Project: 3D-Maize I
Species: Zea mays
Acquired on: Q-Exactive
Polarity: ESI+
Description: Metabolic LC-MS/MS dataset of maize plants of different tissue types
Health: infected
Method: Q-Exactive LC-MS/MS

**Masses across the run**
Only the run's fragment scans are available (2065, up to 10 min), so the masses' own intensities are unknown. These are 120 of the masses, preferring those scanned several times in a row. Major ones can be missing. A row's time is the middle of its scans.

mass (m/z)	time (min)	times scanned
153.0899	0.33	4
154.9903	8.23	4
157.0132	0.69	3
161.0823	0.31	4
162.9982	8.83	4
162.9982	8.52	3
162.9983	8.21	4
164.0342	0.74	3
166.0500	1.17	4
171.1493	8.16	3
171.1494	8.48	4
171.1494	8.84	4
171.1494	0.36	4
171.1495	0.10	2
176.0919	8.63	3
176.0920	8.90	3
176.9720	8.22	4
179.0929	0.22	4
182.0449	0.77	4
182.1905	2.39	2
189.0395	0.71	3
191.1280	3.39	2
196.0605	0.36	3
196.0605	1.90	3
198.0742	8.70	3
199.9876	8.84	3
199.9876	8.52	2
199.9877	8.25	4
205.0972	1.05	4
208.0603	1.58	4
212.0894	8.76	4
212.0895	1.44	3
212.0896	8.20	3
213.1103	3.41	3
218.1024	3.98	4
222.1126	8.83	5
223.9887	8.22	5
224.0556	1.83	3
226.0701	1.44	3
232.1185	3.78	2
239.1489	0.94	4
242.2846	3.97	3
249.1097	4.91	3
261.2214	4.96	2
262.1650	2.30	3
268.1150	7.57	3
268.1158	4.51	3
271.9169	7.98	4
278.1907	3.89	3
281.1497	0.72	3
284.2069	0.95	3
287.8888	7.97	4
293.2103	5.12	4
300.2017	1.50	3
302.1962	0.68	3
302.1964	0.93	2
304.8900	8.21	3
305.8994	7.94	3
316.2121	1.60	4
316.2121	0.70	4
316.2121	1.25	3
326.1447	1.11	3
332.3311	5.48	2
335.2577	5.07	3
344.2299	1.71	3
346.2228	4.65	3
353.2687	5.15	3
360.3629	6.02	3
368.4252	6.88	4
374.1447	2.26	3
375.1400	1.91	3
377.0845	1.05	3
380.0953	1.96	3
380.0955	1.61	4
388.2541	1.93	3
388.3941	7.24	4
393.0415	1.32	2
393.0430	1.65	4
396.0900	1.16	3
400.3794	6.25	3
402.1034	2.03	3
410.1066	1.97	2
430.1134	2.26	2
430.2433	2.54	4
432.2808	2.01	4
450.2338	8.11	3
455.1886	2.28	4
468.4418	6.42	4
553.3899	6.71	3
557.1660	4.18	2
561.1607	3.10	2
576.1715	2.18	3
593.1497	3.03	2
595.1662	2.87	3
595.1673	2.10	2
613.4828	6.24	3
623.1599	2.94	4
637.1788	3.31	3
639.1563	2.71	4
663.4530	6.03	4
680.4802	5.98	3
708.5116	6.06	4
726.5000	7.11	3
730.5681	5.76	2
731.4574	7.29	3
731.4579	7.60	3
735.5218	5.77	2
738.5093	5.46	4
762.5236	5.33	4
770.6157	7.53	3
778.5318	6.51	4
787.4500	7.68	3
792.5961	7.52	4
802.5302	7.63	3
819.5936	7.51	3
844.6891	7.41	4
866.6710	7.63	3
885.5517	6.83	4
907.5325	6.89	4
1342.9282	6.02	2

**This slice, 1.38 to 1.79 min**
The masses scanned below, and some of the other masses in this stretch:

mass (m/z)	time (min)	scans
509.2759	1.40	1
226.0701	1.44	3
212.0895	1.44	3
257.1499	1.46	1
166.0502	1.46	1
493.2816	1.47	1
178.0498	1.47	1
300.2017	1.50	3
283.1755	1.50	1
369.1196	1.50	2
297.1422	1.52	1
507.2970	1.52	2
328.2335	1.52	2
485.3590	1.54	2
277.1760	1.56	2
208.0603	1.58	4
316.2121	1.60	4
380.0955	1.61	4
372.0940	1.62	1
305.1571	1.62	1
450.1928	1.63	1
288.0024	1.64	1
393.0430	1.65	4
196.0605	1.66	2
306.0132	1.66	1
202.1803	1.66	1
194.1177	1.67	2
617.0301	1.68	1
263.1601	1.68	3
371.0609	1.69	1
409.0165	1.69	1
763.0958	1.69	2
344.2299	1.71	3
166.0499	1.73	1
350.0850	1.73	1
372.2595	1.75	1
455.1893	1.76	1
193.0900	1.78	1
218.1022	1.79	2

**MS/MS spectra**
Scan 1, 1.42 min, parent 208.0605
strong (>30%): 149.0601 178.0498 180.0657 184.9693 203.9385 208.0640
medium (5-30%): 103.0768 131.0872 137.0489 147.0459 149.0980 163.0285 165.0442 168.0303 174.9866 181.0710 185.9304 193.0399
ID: Neutral losses: CO to 180.0657, CH2O to 178.0498. Ranked ion formulas (unconfirmed): C10H10NO4+, score 0.69. If C10H10NO4+: fragments: 180.0657 C9H10NO3+, 178.0498 C9H8NO3+, 168.0303 C7H6NO4+, 149.0601 C9H9O2+.

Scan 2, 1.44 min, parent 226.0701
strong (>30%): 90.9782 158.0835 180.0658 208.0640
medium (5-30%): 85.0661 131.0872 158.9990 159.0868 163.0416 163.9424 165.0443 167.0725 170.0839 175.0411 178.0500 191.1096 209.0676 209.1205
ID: Best ion formula, uncertain: C10H12NO5+. This scan alone may not settle the call. Much of the strong signal is not assigned to this ion.

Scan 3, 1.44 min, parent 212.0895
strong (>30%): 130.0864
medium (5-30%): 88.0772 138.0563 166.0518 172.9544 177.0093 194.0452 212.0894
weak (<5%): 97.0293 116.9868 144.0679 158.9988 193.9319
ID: Best ion formula, uncertain: C8H15NNaO4+. Estimated probability 0.66. Class: Carboxylic acids and derivatives.
Assigned peaks: 97.0293 C5H5O2+; 130.0864 C6H12NO2+ (loss of C2H3NaO2); 212.0894 C8H15NNaO4+ precursor
Ranked candidates for C8H15NO4 [M+Na]+: CC(=O)OCCN(CCO)C(C)=O (in silico): 14%; something else: 86%

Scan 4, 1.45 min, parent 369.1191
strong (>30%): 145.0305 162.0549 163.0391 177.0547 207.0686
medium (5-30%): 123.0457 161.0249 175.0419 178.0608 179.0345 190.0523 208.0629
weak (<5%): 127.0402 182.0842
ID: C17H21O9+; most likely C17H20O9 as [M+H]+. No structure assigned. This scan alone may not settle the call. Estimated probability 0.77.
Assigned peaks: 127.0402 C6H7O3+; 163.0391 C9H7O3+; 177.0547 C10H9O3+; 179.0345 C9H7O4+
Ranked candidates for C17H20O9 [M+H]+: 4-Feruloylquinic acid, COc1cc(C=CC(=O)OC2C(O)CC(O)(C(=O)O)CC2O)ccc1O: 13%; 3-O-Feruloylquinic acid, COc1cc(C=CC(=O)OC2CC(O)(C(=O)O)CC(O)C2O)ccc1O: 10%; Methyl chlorogenate, COC(=O)C1(O)CC(O)C(O)C(OC(=O)C=Cc2ccc(O)c(O)c2)C1: 3%; something else: 74%

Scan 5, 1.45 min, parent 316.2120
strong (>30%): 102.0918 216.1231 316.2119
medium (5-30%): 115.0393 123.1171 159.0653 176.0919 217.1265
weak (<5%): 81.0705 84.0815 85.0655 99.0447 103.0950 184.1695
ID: [M+H]+ of C16H29NO5; best candidate, uncertain: COC(=O)CCC(=O)OCCN1C(C)(C)CC(O)CC1(C)C. Estimated probability 0.64.
Assigned peaks: 81.0705 C6H9+; 84.0815 C5H10N+; 85.0655 C5H9O+; 99.0447 C5H7O2+; 102.0918 C5H12NO+; 115.0393 C5H7O3+; 123.1171 C9H15+; 159.0653 C7H11O4+; 176.0919 C7H14NO4+; 184.1695 C11H22NO+; 216.1231 C10H18NO4+; 316.2119 C16H30NO5+ precursor
Ranked candidates for C16H29NO5 [M+H]+: COC(=O)CCC(=O)OCCN1C(C)(C)CC(O)CC1(C)C: 64%; C=C(CC(=O)OC)OOCCN1C(C)(C)CC(O)CC1(C)C: 6%; COC(=O)CCC(=O)OCCN1C(C)(C)CCC(O)C1(C)C: 3%; something else: 27%

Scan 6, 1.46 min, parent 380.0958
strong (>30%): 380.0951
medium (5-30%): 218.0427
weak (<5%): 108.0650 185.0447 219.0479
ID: C15H19NNaO9+; most likely C15H19NO9 as [M+Na]+. No structure assigned. Estimated probability 0.84.
Assigned peaks: 108.0650 C3H10NO3+; 185.0447 C8H9O5+; 218.0427 C9H9NNaO4+; 380.0951 C15H19NNaO9+ precursor
Ranked candidates for C15H19NO9 [M+Na]+: COc1ccc(C=C[N+](=O)[O-])cc1OC1OC(CO)C(O)C(O)C1O: 6%; cyclo-dopa 5-O-glucoside, O=C(O)C1Cc2cc(OC3OC(CO)C(O)C(O)C3O)c(O)cc2N1: 6%; COc1cc(C=C[N+](=O)[O-])ccc1OC1OC(CO)C(O)C(O)C1O: 3%; something else: 85%

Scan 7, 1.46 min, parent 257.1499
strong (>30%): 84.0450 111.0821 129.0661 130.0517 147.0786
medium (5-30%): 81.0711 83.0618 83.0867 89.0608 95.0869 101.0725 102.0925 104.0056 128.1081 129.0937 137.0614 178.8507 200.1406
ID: Best ion formula, uncertain: C12H21N2O4+. The call may need more than this one scan.

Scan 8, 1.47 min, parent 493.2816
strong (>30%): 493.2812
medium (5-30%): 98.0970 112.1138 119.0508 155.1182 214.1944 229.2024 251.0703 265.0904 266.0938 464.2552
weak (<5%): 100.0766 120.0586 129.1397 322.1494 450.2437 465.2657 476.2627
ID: [M+H]+ of C28H36N4O4; a weak lead is O=C1C2c3cc(ccc3OC2c2ccc(O)cc2)C2CC(O)=NCCCN1CCCCNCCCN2 or something close to it. Estimated probability 0.52. Class: 2-arylbenzofuran flavonoids.
Assigned peaks: 98.0970 C6H12N+; 100.0766 C5H10NO+; 129.1397 C7H17N2+; 155.1182 C8H15N2O+; 229.2024 C11H25N4O+; 251.0703 C16H11O3+; 265.0904 C20H11N+•; 464.2552 C27H34N3O4+ (loss of CH3N); 493.2812 C28H37N4O4+ precursor
Ranked candidates for C28H36N4O4 [M+H]+: O=C1C2c3cc(ccc3OC2c2ccc(O)cc2)C2CC(O)=NCCCN1CCCCNCCCN2: 35%; O=C1CC2NCCCNCCCCN(CCCN1)C(=O)C=Cc1ccc(O)c(c1)Oc1ccc2cc1: 12%; O=C1CC2NCCCNCCCCN(CCCN1)C(=O)C1c3c(cccc32)OC1c1ccc(O)cc1: 11%; O=C1CC2NCCCCNCCCN(CCCN1)C(=O)C1c3cc2ccc3OC1c1ccc(O)cc1: 6%; something else: 36%

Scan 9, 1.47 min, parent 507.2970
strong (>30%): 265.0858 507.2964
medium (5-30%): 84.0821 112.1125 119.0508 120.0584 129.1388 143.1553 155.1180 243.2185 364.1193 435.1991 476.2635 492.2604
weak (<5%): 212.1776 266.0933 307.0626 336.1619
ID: Low-mass fragments fit 143.1553 C8H19N2+, 129.1388 C7H17N2+, 112.1125 C7H14N+.

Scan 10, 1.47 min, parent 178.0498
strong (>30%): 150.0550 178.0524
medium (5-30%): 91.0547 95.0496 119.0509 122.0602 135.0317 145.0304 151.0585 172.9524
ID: The ion is C9H8NO3+. This scan alone may not settle the call. Estimated probability 0.94.
Assigned peaks: 91.0547 C7H7+ (loss of C2HNO3); 95.0496 C6H7O+ (loss of C3HNO2); 122.0602 C7H8NO+ (loss of C2O2); 150.0550 C8H8NO2+ (loss of CO)
Ranked candidates: 5-Methoxyisatin, COc1ccc2c(c1)C(=O)C(=O)N2 as [M+H]+: 9%; 2-Hydroxy-7-methoxy-2H-1,4-benzoxazin-3(4H)-one, COc1ccc2c(c1)OC(O)C(=O)N2 as [M+H-H2O]+: 3%; something else: 88%

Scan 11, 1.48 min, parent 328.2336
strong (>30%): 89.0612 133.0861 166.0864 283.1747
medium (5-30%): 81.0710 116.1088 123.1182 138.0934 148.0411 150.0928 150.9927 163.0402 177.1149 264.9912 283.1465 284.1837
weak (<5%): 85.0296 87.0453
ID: Best ion formula, uncertain: C14H34NO7+. Estimated probability 0.81. Class: Organooxygen compounds. This scan alone may not settle the call.
Assigned peaks: 81.0710 C6H9+; 85.0296 C4H5O2+; 133.0861 C6H13O3+; 166.0864 C9H12NO2+; 177.1149 C11H15NO+•; 283.1747 C12H27O7+ (loss of C2H7N)

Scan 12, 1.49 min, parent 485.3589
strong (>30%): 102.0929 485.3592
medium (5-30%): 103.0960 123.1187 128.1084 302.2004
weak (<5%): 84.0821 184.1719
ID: The ion is C26H49N2O6+. This scan alone may not settle the call. Much of the strong signal is not assigned to this ion.

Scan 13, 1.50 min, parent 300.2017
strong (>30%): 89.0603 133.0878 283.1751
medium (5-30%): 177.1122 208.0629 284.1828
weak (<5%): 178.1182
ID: Likely Hexaethylene glycol, OCCOCCOCCOCCOCCOCCO (C12H26O7, [M+NH4]+). Estimated probability 0.88. Class: Organooxygen compounds. This scan alone may not settle the call.
Assigned peaks: 89.0603 C4H9O2+ (*CCOCCO); 283.1751 C12H27O7+ (loss of NH3)
Ranked candidates for C12H26O7 [M+NH4]+: Hexaethylene glycol, OCCOCCOCCOCCOCCOCCO: 88%; something else: 12%

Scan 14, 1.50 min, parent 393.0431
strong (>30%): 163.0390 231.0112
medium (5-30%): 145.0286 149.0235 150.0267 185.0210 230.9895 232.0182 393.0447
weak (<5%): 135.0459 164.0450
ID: [M+Na]+ of C15H14O11; best candidate, uncertain: 2-O-Caffeoylhydroxycitric acid, O=C(O)CC(O)(C(=O)O)C(OC(=O)C=Cc1ccc(O)c(O)c1)C(=O)O. Estimated probability 0.59.
Assigned peaks: 145.0286 C9H5O2+; 149.0235 C8H5O3+; 163.0390 C9H7O3+; 185.0210 C9H6NaO3+; 231.0112 C6H8NaO8+; 393.0447 C15H14NaO11+ precursor
Ranked candidates for C15H14O11 [M+Na]+: 2-O-Caffeoylhydroxycitric acid, O=C(O)CC(O)(C(=O)O)C(OC(=O)C=Cc1ccc(O)c(O)c1)C(=O)O: 59%; something else: 41%

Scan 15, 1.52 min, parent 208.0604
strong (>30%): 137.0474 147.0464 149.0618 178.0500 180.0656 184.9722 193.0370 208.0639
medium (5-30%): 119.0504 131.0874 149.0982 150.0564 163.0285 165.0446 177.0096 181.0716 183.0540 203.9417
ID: Neutral losses: CO to 180.0656, CH2O to 178.0500.

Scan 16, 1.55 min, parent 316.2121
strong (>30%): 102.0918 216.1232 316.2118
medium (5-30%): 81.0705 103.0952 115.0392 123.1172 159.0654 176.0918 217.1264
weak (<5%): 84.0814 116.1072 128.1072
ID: [M+H]+ of C16H29NO5; best candidate, uncertain: COC(=O)CCC(=O)OCCN1C(C)(C)CC(O)CC1(C)C. Estimated probability 0.62. Class: Fatty Acyls.
Assigned peaks: 81.0705 C6H9+; 84.0814 C5H10N+; 102.0918 C5H12NO+; 115.0392 C5H7O3+; 116.1072 C6H14NO+; 123.1172 C9H15+; 128.1072 C7H14NO+; 159.0654 C7H11O4+; 176.0918 C7H14NO4+; 216.1232 C10H18NO4+; 316.2118 C16H30NO5+ precursor
Ranked candidates for C16H29NO5 [M+H]+: COC(=O)CCC(=O)OCCN1C(C)(C)CC(O)CC1(C)C: 62%; C=C(CC(=O)OC)OOCCN1C(C)(C)CC(O)CC1(C)C: 7%; COC(=O)CCC(=O)OCCN1C(C)(C)CCC(O)C1(C)C: 5%; something else: 26%

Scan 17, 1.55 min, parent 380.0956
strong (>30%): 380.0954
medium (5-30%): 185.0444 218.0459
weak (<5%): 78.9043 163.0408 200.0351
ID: [M+Na]+ of C15H19NO9; a weak lead is HMBOA + O-Hex, COc1ccc2c(c1)OC(OC1OC(CO)C(O)C(O)C1O)C(=O)N2 or something close to it. Estimated probability 0.70.
Assigned peaks: 185.0444 C8H9O5+; 200.0351 C11H6NO3+; 218.0459 C11H8NO4+; 380.0954 C15H19NNaO9+ precursor

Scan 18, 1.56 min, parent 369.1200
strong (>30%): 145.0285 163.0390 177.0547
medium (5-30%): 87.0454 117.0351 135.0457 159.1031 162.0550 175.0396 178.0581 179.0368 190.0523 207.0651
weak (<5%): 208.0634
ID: C17H21O9+; most likely C17H20O9 as [M+H]+. No structure assigned. This scan alone may not settle the call. Estimated probability 0.77.
Assigned peaks: 145.0285 C9H5O2+; 163.0390 C9H7O3+; 175.0396 C10H7O3+; 177.0547 C10H9O3+; 207.0651 C11H11O4+
Ranked candidates for C17H20O9 [M+H]+: 4-Feruloylquinic acid, COc1cc(C=CC(=O)OC2C(O)CC(O)(C(=O)O)CC2O)ccc1O: 13%; 3-O-Feruloylquinic acid, COc1cc(C=CC(=O)OC2CC(O)(C(=O)O)CC(O)C2O)ccc1O: 10%; Methyl chlorogenate, COC(=O)C1(O)CC(O)C(O)C(OC(=O)C=Cc2ccc(O)c(O)c2)C1: 3%; something else: 74%

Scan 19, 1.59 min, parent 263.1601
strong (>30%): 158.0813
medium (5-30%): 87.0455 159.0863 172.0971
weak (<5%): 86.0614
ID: Neutral losses: C3H9NO2 to 172.0971. Ranked ion formulas (unconfirmed): C11H23N2O5+, score 0.21.

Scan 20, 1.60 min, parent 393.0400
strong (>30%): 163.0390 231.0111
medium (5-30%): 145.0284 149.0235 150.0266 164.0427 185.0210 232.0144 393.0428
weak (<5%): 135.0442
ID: [M+Na]+ of C15H14O11; best candidate, uncertain: 2-O-Caffeoylhydroxycitric acid, O=C(O)CC(O)(C(=O)O)C(OC(=O)C=Cc1ccc(O)c(O)c1)C(=O)O. Estimated probability 0.59.
Assigned peaks: 135.0442 C8H7O2+; 145.0284 C9H5O2+; 149.0235 C8H5O3+; 163.0390 C9H7O3+; 185.0210 C9H6NaO3+; 231.0111 C6H8NaO8+; 393.0428 C15H14NaO11+ precursor
Ranked candidates for C15H14O11 [M+Na]+: 2-O-Caffeoylhydroxycitric acid, O=C(O)CC(O)(C(=O)O)C(OC(=O)C=Cc1ccc(O)c(O)c1)C(=O)O: 59%; something else: 41%

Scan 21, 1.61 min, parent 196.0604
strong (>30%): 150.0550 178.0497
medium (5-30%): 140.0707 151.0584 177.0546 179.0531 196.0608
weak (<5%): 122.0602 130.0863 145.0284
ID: [M+H]+ of C9H9NO4; best candidate, uncertain: 2-Hydroxy-7-methoxy-2H-1,4-benzoxazin-3(4H)-one, COc1ccc2c(c1)OC(O)C(=O)N2. Estimated probability 0.56.
Assigned peaks: 122.0602 C7H8NO+ (loss of C2H2O3); 140.0707 C7H10NO2+ (loss of C2O2); 150.0550 C8H8NO2+ (loss of CH2O2); 178.0497 C9H8NO3+ (loss of H2O); 196.0608 C9H10NO4+ precursor
Ranked candidates for C9H9NO4 [M+H]+: 2-Hydroxy-7-methoxy-2H-1,4-benzoxazin-3(4H)-one, COc1ccc2c(c1)OC(O)C(=O)N2: 56%; something else: 44%

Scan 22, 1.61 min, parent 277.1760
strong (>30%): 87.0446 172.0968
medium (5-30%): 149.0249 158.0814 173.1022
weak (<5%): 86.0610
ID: Best ion formula, uncertain: C12H25N2O5+. Estimated probability 0.90.
Assigned peaks: 86.0610 C4H8NO+; 87.0446 C4H7O2+; 158.0814 C7H12NO3+; 172.0968 C8H14NO3+

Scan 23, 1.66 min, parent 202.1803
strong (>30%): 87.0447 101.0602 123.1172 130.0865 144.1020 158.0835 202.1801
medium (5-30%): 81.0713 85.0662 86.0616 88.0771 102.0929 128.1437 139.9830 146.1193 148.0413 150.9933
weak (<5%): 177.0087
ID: The ion is C11H24NO2+. Estimated probability 0.99.
Assigned peaks: 87.0447 C4H7O2+; 101.0602 C5H9O2+; 123.1172 C9H15+; 128.1437 C8H18N+ (loss of C3H6O2); 130.0865 C6H12NO2+ (loss of C5H12); 144.1020 C7H14NO2+ (loss of C4H10); 202.1801 C11H24NO2+ precursor

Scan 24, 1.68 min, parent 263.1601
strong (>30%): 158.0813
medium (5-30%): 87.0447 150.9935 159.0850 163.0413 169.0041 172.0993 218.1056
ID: Low-mass fragments fit 87.0447 C4H7O2+. Ranked ion formulas (unconfirmed): C11H23N2O5+, score 0.13.

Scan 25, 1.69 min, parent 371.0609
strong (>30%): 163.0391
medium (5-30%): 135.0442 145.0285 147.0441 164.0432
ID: Comes out with scan 14, and the two masses fit one molecule, C15H14O11, as [M+Na]+ there and [M+H]+ here. That would make the ion C15H15O11+.
Assigned peaks: 135.0442 C8H7O2+; 145.0285 C9H5O2+; 147.0441 C9H7O2+; 163.0391 C9H7O3+
Ranked candidates for C15H14O11 [M+H]+: 2-O-Caffeoylhydroxycitric acid, O=C(O)CC(O)(C(=O)O)C(OC(=O)C=Cc1ccc(O)c(O)c1)C(=O)O: 17%; something else: 83%

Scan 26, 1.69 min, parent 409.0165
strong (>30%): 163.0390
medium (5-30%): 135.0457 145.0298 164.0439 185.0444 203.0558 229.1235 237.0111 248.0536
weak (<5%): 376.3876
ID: Appears at about the same time as scan 14, and the two masses fit one molecule, C15H14O11, as [M+Na]+ there and [M+K]+ here. The ion is then C15H14KO11+.
Assigned peaks: 163.0390 C9H7O3+; 185.0444 C8H9O5+; 203.0558 C8H11O6+; 248.0536 C9H12O8+•

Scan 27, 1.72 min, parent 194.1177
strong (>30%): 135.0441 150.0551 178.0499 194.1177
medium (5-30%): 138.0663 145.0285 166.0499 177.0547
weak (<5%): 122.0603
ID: Best ion formula, uncertain: C11H16NO2+.

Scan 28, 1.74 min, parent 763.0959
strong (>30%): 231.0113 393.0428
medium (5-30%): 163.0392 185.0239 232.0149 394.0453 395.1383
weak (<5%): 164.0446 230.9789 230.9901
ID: This mass peaks at the same time as that of scan 14, and together they fit one molecule, C15H14O11, as [M+Na]+ there and [2M+Na]+ here. The ion is then C30H28NaO22+.
Assigned peaks: 163.0392 C9H7O3+; 231.0113 C6H8NaO8+; 393.0428 C15H14NaO11+

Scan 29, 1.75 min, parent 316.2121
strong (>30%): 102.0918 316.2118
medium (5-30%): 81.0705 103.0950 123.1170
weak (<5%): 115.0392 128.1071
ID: C16H30NO5+; most likely C16H29NO5 as [M+H]+. No structure assigned. Estimated probability 0.92. Class: Fatty Acyls.
Assigned peaks: 81.0705 C6H9+; 102.0918 C5H12NO+; 115.0392 C5H7O3+; 123.1170 C9H15+; 128.1071 C7H14NO+; 316.2118 C16H30NO5+ precursor
Ranked candidates for C16H29NO5 [M+H]+: COC(=O)CCC(=O)OCCN1C(C)(C)CC(O)CC1(C)C: 11%; CC1(C)CC(OC(=O)CCCC(=O)O)CC(C)(C)N1CCO (in silico): 3%; COC(=O)CCC(=O)OC1CC(C)(C)N(CCO)C(C)(C)C1 (in silico): 3%; something else: 83%

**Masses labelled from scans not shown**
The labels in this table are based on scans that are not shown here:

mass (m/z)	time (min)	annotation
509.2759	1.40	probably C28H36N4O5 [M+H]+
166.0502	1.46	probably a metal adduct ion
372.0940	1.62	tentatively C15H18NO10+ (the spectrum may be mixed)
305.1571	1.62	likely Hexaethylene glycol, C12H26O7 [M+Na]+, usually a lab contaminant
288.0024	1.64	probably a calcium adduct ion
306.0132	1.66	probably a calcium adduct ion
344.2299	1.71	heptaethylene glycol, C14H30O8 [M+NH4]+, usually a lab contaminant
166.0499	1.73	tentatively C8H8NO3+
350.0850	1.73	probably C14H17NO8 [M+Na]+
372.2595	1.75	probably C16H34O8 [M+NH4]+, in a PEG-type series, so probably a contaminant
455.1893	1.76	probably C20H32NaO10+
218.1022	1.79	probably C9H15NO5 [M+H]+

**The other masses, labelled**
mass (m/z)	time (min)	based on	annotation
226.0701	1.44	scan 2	tentatively C10H12NO5+ (the spectrum may be mixed)
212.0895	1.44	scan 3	tentatively C8H15NNaO4+
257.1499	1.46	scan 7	tentatively C12H21N2O4+
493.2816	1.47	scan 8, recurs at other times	tentatively O=C1C2c3cc(ccc3OC2c2ccc(O)cc2)C2CC(O)=NCCCN1CCCCNCCCN2 or an isomer, C28H36N4O4 [M+H]+ (perhaps background, or a peak's tail)
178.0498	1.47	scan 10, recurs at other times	probably C9H8NO3+ (perhaps background, or a peak's tail)
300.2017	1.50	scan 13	likely Hexaethylene glycol, C12H26O7 [M+NH4]+, usually a lab contaminant
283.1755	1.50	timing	probably [M+H]+ of the molecule that gives 300.2017 (likely Hexaethylene glycol), usually a lab contaminant
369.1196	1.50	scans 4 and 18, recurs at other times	probably C17H20O9 [M+H]+ (perhaps background, or a peak's tail)
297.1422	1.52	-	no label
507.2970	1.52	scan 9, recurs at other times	no label (perhaps background, or a peak's tail)
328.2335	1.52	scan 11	tentatively C14H34NO7+, in a PEG-type series, so probably a contaminant
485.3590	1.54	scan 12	probably C26H49N2O6+ (the spectrum may be mixed)
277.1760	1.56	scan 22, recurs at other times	tentatively C12H25N2O5+ (perhaps background, or a peak's tail)
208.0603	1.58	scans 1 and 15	no label
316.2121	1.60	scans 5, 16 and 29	tentatively COC(=O)CCC(=O)OCCN1C(C)(C)CC(O)CC1(C)C, C16H29NO5 [M+H]+, usually a lab contaminant
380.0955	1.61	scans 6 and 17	tentatively HMBOA + O-Hex or an isomer, C15H19NO9 [M+Na]+
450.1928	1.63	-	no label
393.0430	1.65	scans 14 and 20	tentatively 2-O-Caffeoylhydroxycitric acid, C15H14O11 [M+Na]+
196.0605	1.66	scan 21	tentatively 2-Hydroxy-7-methoxy-2H-1,4-benzoxazin-3(4H)-one, C9H9NO4 [M+H]+
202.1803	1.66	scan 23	C11H24NO2+
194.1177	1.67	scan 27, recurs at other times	tentatively C11H16NO2+ (perhaps background, or a peak's tail)
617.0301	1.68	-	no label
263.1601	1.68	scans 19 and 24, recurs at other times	no label (perhaps background, or a peak's tail)
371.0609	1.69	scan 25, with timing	probably [M+H]+ of the molecule that gives 393.0430 (tentatively 2-O-Caffeoylhydroxycitric acid)
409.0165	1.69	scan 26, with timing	probably [M+K]+ of the molecule that gives 393.0430 (tentatively 2-O-Caffeoylhydroxycitric acid)
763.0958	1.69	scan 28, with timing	probably [2M+Na]+ of the molecule that gives 393.0430 (tentatively 2-O-Caffeoylhydroxycitric acid)
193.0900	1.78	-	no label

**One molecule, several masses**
- At 1.50 min, 2 masses probably come from one molecule, likely Hexaethylene glycol (C12H26O7), usually a lab contaminant: 300.2017 [M+NH4]+ and 283.1755 [M+H]+.
- At 1.65 min, 4 masses probably come from one molecule, tentatively 2-O-Caffeoylhydroxycitric acid (C15H14O11): 393.0430 [M+Na]+, 371.0609 [M+H]+, 409.0165 [M+K]+ and 763.0958 [2M+Na]+.